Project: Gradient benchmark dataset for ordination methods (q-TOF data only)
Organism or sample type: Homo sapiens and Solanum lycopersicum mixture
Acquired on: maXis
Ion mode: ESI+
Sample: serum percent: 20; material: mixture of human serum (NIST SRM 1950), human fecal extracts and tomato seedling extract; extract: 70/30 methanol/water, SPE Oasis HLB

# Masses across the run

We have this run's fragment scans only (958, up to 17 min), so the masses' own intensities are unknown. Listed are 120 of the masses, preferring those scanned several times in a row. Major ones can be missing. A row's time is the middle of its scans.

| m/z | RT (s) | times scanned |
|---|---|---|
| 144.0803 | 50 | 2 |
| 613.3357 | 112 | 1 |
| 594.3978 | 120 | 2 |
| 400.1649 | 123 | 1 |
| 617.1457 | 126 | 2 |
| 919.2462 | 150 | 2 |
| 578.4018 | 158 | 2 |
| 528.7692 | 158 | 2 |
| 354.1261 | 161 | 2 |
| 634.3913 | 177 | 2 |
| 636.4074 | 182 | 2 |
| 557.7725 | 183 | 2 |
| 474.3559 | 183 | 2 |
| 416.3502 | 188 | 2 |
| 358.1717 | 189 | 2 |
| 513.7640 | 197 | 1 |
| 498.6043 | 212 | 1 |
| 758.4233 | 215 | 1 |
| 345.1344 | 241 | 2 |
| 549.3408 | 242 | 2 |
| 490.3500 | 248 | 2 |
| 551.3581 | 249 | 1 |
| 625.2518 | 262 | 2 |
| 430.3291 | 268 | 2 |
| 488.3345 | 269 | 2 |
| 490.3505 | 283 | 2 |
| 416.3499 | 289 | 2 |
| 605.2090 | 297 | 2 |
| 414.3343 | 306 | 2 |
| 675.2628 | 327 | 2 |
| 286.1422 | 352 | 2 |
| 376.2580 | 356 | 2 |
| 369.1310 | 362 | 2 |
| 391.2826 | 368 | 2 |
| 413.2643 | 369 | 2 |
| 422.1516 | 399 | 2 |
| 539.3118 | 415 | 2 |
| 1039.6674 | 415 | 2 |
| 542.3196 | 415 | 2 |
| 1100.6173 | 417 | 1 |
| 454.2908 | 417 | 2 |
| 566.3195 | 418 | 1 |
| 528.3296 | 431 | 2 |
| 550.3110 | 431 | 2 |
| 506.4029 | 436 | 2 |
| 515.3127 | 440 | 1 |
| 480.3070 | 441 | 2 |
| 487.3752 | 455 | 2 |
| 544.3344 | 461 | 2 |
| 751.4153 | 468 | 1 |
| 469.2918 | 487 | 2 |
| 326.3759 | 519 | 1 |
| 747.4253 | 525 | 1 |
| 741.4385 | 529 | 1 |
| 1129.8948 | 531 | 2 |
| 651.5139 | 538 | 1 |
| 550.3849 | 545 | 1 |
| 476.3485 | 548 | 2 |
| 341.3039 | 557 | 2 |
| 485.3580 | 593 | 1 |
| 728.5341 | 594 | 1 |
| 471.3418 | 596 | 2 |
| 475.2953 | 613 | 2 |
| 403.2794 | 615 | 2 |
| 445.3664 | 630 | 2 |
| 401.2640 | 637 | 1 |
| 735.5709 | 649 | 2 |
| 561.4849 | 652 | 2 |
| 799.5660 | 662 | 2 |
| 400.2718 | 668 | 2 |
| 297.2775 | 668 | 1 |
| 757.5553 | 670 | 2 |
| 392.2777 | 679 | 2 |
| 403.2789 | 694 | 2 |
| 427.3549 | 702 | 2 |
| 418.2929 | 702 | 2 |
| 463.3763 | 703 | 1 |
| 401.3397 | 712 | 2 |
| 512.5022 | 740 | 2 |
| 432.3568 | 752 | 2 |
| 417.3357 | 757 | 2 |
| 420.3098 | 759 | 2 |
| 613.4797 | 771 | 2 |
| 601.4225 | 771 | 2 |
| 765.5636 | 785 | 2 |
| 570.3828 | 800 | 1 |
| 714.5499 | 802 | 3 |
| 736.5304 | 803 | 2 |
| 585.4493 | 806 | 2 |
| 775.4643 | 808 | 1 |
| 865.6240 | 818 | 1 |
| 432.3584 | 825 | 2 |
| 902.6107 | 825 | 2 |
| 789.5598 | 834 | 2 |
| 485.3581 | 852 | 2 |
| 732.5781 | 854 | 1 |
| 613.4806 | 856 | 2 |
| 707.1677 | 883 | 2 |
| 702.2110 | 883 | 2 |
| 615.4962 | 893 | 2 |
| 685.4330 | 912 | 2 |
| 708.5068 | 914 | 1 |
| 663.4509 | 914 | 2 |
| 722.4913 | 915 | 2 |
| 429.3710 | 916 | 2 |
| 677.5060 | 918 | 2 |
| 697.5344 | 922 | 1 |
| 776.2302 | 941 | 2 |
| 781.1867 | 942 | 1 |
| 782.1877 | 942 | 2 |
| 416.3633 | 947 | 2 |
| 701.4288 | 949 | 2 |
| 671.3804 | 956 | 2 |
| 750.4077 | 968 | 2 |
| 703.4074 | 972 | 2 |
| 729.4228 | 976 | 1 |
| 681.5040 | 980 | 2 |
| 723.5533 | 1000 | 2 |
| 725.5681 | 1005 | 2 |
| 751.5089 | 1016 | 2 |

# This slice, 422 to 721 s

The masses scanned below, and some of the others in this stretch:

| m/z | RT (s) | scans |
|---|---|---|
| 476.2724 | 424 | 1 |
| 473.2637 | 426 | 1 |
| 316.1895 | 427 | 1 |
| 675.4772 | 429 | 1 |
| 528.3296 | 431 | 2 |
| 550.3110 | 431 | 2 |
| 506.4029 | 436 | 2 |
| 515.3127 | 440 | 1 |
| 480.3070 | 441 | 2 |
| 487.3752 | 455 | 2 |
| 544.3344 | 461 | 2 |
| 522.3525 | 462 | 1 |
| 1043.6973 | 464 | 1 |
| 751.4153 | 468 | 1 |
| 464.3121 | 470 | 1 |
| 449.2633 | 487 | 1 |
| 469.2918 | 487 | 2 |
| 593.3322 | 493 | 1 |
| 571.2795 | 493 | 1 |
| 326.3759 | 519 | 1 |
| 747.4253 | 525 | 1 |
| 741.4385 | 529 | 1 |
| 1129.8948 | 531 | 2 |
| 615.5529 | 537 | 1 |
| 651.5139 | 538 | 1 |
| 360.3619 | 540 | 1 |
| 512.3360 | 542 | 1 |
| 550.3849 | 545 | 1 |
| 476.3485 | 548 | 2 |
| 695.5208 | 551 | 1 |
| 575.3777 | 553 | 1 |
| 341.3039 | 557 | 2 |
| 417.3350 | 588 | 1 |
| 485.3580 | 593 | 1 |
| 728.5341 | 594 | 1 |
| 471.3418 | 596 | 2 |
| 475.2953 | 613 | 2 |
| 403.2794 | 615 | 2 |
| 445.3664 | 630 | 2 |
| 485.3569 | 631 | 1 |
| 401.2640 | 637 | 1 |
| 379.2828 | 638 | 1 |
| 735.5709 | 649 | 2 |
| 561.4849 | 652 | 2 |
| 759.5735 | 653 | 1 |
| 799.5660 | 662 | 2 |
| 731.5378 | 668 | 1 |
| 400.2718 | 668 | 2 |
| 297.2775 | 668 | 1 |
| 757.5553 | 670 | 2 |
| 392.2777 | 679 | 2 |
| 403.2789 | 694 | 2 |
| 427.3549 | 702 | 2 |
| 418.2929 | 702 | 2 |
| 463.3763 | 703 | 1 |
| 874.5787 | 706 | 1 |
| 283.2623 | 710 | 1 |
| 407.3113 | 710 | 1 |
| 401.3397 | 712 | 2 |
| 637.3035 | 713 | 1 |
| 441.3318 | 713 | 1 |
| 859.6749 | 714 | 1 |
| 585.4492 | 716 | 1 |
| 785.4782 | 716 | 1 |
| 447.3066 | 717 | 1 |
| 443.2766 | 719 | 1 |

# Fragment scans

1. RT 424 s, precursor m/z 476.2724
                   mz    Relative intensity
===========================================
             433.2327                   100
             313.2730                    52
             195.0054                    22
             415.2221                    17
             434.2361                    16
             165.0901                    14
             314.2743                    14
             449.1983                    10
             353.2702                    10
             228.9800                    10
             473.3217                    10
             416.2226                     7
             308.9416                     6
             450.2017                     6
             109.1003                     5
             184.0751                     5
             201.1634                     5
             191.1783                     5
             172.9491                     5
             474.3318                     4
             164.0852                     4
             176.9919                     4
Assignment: Tentatively the lipid LPE 16:0 (C21H44NO7P, [M+Na]+).

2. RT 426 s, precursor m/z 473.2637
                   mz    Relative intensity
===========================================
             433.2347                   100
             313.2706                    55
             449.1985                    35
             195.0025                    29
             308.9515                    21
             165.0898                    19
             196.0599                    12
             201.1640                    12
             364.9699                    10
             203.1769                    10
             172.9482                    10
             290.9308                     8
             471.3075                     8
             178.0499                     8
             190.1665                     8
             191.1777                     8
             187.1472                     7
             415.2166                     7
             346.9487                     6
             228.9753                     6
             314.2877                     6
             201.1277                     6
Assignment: Ion formula probably C29H38NaO4+. Some main peaks are unassigned, so the spectrum may be mixed.

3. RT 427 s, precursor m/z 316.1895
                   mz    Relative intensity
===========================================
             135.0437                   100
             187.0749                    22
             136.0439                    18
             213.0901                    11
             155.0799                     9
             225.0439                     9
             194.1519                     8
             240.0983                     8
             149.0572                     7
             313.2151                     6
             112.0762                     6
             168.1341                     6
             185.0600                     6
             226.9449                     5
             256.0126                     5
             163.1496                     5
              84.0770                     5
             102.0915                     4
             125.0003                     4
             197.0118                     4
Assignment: Ion formula probably C19H26NO3+. This scan alone may not settle the call.

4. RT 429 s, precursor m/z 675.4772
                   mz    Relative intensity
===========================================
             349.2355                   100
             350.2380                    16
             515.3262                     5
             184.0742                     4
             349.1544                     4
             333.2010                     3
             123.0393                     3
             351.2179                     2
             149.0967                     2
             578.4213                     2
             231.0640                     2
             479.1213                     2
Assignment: Ion formula probably C38H68NaO8+.

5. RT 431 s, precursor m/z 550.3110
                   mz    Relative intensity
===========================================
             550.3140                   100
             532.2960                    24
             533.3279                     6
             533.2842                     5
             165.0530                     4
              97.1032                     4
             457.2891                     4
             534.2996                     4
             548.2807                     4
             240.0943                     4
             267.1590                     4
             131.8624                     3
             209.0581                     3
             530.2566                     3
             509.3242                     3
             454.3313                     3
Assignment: Precursor loses NH3 to 533.2842. Composition C31H45NNaO6+; not identified further. This scan alone may not settle the call.

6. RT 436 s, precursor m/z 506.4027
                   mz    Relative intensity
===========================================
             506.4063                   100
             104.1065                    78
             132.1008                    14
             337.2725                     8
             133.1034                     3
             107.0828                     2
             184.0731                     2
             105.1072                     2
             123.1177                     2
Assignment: Fragments with one fitting formula: 104.1065 C5H14NO+. Often a marker: 104.1065 (choline); isomers are possible. Candidate ion formulas, none certain: C27H56NO7+ 0.60. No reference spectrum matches.

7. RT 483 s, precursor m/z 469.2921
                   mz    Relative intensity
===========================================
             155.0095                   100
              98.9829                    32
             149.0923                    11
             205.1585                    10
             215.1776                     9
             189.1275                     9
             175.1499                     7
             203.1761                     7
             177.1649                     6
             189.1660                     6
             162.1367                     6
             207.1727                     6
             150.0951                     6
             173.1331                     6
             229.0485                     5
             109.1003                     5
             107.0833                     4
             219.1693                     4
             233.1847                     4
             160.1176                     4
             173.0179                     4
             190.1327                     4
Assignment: Ion formula probably C22H46O8P+. This scan alone may not settle the call.

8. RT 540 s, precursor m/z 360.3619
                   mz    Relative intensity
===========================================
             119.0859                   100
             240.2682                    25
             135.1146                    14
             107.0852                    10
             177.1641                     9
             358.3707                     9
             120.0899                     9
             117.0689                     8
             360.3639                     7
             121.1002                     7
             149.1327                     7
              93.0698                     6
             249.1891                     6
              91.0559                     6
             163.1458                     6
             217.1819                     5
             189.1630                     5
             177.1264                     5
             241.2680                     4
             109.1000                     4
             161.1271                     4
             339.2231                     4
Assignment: Composition C25H46N+; not identified further. This scan alone may not settle the call.

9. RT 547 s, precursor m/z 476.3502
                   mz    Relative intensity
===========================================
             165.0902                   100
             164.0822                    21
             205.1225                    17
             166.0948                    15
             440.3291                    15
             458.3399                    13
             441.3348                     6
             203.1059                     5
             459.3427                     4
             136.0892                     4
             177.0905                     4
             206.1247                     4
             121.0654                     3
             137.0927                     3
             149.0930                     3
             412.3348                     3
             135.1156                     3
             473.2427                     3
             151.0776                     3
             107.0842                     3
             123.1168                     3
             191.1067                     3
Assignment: Precursor loses H2O to 458.3399, 2 H2O to 440.3291. Formula: undetermined. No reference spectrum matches.

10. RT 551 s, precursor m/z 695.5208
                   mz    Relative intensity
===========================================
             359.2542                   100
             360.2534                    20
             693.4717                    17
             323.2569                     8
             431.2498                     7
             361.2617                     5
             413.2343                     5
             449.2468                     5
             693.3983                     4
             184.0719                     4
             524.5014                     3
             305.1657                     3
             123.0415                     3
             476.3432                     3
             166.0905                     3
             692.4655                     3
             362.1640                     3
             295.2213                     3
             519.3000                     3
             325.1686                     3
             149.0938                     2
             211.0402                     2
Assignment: Ion formula probably C42H72NaO6+.

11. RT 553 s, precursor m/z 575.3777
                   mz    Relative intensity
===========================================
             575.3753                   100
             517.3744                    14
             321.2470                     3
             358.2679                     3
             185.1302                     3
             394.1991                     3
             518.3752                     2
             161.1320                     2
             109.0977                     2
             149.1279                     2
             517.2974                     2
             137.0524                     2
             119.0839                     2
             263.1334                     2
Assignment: Fragments with one fitting formula: 161.1320 C12H17+, 149.1279 C6H17N2O2+. Formula: undetermined. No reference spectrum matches.

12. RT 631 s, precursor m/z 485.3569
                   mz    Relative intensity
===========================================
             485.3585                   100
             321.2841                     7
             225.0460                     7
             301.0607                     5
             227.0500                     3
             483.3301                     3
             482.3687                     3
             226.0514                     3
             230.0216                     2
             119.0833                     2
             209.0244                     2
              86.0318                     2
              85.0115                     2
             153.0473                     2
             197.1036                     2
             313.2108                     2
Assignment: Ion formula probably C29H50NaO4+. Another ion of the same compound would help confirm this.

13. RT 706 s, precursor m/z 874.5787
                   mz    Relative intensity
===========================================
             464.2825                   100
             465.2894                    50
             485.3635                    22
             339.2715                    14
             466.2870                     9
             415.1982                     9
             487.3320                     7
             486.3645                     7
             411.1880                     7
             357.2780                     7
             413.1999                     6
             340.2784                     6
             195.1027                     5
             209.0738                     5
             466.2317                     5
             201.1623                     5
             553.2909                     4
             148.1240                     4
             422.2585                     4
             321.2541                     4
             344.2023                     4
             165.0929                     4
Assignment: C50H84NO9S+; most likely C50H83NO9S as [M+H]+. No structure assigned.
Structure candidates for C50H83NO9S [M+H]+, most likely first:
- CC(CCC(=O)OC1CCC2(C)C(CCC3C2CC(O)C2(C)C(C(C)CCC(=O)NCCS(=O)(=O)O)CCC32)C1)C1CCC2C3C(O)CC4CC(O)CCC4(C)C3CCC12C 21%
- CC(CCC(=O)OC1CCC2(C)C(C1)CC(O)C1C2CCC2(C)C(C(C)CCC(=O)NCCS(=O)(=O)O)CCC12)C1CCC2C3C(O)CC4CC(O)CCC4(C)C3CCC12C 15%
- CC(CCC(=O)OC1CCC2(C)C(CCC3C2CC(O)C2(C)C(C(C)CCC(=O)NCCS(=O)(=O)O)CCC32)C1)C1CCC2C3CCC4CC(O)CCC4(C)C3CC(O)C12C (in silico) 4%
- CC(CCC(=O)OC1CC2CC(O)CCC2(C)C2CCC3(C)C(C(C)CCC(=O)NCCS(=O)(=O)O)CCC3C12)C1CCC2C3C(O)CC4CC(O)CCC4(C)C3CCC12C 3%
- none of these 57%

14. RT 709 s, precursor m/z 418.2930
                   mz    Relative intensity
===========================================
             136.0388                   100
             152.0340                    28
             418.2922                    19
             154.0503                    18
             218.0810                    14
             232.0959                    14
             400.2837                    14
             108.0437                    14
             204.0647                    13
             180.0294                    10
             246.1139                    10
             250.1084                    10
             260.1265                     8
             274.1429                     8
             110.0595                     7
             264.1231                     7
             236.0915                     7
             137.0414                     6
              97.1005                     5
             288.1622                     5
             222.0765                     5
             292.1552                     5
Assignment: Composition C25H40NO4+; not identified further. Likely class: Benzene and substituted derivatives.

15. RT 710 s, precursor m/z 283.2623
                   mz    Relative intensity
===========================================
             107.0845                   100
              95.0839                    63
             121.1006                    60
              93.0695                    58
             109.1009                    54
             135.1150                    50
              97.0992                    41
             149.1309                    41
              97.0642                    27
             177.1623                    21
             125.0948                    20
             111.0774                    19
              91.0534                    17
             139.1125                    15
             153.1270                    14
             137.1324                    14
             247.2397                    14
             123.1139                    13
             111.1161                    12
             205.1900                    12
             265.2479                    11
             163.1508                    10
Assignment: Ion formula probably C18H35O2+. This scan alone may not settle the call.

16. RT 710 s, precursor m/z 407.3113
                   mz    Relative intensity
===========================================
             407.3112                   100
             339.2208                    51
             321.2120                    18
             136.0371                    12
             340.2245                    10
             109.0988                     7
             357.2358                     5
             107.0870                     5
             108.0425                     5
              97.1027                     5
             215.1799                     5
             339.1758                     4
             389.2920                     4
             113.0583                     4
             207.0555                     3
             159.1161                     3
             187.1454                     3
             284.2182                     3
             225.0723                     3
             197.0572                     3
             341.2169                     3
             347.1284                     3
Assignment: Composition C23H44NaO4+; not identified further. Another ion of the same compound would help confirm this.

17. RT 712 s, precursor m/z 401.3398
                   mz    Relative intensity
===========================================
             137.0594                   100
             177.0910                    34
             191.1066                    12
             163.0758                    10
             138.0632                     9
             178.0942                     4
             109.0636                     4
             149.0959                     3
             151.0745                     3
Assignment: Composition C27H45O2+; not identified further.

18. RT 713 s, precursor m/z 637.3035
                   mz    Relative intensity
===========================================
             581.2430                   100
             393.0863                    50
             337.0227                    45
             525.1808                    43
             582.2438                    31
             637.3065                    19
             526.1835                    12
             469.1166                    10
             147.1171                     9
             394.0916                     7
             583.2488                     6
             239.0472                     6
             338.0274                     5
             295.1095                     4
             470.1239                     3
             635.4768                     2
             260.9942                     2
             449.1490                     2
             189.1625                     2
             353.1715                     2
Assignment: Precursor loses C4H8 to 581.2430. Ion formula probably C33H51O8P2+.
Structure candidates for C33H50O8P2 [M+H]+, most likely first:
- CC(C)(C)c1ccc(OP2(=O)OCC3(CO2)COP(=O)(Oc2ccc(C(C)(C)C)cc2C(C)(C)C)OC3)c(C(C)(C)C)c1 47%
- none of these 53%

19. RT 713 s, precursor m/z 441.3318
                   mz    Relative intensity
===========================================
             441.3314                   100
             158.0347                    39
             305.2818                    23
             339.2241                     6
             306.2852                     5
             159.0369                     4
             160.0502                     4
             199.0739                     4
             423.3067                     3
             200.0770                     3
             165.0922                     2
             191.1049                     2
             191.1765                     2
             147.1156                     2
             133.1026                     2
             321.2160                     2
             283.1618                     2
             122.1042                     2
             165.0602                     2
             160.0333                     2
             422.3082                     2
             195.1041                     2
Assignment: Ion formula probably C27H46NaO3+. This scan alone may not settle the call.

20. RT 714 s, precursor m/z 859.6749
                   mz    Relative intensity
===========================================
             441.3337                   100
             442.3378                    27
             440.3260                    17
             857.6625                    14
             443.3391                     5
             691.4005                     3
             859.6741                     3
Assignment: Ion formula probably C54H92NaO6+. Likely class: Steroids and steroid derivatives.

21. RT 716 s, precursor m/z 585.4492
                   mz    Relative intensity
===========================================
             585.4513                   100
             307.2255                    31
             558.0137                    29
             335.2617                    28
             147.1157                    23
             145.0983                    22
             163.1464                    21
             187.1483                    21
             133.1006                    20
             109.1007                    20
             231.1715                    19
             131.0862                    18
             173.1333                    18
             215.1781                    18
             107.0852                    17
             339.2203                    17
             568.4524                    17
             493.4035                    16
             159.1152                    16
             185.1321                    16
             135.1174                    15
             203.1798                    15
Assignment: Composition C37H61O5+; not identified further. This scan alone may not settle the call.

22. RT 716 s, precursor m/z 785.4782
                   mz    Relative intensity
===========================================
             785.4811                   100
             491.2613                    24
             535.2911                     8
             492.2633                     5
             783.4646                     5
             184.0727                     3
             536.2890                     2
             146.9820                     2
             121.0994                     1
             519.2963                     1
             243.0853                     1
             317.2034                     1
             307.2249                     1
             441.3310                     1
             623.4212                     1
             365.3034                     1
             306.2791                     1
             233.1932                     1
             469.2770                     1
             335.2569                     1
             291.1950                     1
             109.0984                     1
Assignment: Ion formula probably C43H70NaO11+. Another ion of the same compound would help confirm this.

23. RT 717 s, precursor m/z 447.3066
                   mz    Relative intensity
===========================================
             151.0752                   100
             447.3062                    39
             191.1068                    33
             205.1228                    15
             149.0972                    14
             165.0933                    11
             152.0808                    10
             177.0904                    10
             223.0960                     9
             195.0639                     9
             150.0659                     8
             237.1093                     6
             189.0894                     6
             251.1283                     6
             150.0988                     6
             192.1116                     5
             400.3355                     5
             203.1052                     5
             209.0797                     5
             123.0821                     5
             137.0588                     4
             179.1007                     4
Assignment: Ion formula probably C25H44NaO5+. Another ion of the same compound would help confirm this.

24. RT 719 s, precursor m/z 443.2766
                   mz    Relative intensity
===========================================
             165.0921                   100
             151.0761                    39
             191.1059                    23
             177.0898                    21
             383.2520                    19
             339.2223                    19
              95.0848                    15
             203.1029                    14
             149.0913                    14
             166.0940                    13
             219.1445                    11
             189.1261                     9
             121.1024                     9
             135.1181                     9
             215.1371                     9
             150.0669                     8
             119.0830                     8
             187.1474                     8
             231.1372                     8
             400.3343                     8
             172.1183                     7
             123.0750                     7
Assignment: Ion formula probably C25H40NaO5+. This scan alone may not settle the call.

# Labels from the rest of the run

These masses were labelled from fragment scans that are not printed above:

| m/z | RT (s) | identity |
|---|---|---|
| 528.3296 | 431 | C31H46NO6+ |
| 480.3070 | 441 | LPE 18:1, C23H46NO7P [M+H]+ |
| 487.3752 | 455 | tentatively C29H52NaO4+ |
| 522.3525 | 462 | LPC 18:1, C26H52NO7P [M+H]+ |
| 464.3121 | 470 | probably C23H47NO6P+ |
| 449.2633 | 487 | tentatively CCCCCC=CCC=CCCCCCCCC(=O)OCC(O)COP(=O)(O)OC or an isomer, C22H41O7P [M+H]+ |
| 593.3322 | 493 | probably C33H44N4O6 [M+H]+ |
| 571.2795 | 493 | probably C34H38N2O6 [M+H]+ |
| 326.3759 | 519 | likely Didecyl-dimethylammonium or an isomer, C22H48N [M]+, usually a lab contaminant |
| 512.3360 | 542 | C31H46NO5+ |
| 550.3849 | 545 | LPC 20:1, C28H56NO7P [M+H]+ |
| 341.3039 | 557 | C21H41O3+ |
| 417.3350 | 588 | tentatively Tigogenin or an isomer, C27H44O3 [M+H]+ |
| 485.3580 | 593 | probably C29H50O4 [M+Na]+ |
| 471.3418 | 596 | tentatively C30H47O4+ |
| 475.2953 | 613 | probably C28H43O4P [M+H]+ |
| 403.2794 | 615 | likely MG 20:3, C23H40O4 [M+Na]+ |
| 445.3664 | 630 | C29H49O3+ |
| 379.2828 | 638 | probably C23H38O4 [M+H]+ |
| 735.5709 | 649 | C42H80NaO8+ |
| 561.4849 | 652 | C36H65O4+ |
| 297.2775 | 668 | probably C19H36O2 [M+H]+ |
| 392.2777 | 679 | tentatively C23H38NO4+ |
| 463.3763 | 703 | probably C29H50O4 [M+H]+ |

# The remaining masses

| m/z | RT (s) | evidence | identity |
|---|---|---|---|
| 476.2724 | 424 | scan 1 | tentatively LPE 16:0, C21H44NO7P [M+Na]+ |
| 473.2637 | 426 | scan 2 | tentatively C29H38NaO4+ (the spectrum may be mixed) |
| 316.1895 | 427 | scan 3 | tentatively C19H26NO3+ |
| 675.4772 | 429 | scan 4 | tentatively C38H68NaO8+ |
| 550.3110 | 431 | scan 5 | probably C31H45NNaO6+ |
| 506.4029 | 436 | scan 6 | not assigned |
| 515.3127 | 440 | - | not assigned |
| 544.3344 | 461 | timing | probably [M+Na]+ of the molecule that gives 522.3525 (LPC 18:1) |
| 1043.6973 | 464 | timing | probably [2M+H]+ of the molecule that gives 522.3525 (LPC 18:1) |
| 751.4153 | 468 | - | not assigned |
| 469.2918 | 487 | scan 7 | tentatively C22H46O8P+ |
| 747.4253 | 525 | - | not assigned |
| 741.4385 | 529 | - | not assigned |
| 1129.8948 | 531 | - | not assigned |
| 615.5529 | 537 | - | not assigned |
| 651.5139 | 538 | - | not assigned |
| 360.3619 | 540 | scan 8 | probably C25H46N+ |
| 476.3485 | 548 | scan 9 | not assigned |
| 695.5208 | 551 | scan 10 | tentatively C42H72NaO6+ |
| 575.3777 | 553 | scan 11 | not assigned |
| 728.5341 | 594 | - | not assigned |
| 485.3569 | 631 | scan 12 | tentatively C29H50NaO4+ |
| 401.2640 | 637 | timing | probably [M+Na]+ of the molecule that gives 379.2828 (C23H38O4) |
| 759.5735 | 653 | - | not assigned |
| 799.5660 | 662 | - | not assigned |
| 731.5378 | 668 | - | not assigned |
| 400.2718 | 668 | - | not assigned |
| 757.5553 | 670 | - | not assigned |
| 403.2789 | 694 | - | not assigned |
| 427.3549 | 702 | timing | probably [M+H-2H2O]+ of the molecule that gives 463.3763 (C29H50O4) |
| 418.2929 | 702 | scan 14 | C25H40NO4+ |
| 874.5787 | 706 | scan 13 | probably C50H83NO9S [M+H]+ |
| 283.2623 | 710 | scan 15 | tentatively C18H35O2+ |
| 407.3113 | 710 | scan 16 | probably C23H44NaO4+ |
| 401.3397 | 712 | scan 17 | C27H45O2+ |
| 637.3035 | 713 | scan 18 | tentatively C33H51O8P2+ |
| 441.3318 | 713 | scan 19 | tentatively C27H46NaO3+ |
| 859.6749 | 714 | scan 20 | tentatively C54H92NaO6+ |
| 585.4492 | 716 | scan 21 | probably C37H61O5+ |
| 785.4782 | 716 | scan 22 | tentatively C43H70NaO11+ |
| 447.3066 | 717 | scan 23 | tentatively C25H44NaO5+ |
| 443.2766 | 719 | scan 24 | tentatively C25H40NaO5+ |

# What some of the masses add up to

- At 462 s, 3 masses probably come from one molecule, LPC 18:1 (C26H52NO7P): 522.3525 [M+H]+, 544.3344 [M+Na]+ and 1043.6973 [2M+H]+.
- At 638 s, 2 masses probably come from one molecule, C23H38O4: 379.2828 [M+H]+ and 401.2640 [M+Na]+.
- At 703 s, 2 masses probably come from one molecule, C29H50O4: 463.3763 [M+H]+ and 427.3549 [M+H-2H2O]+.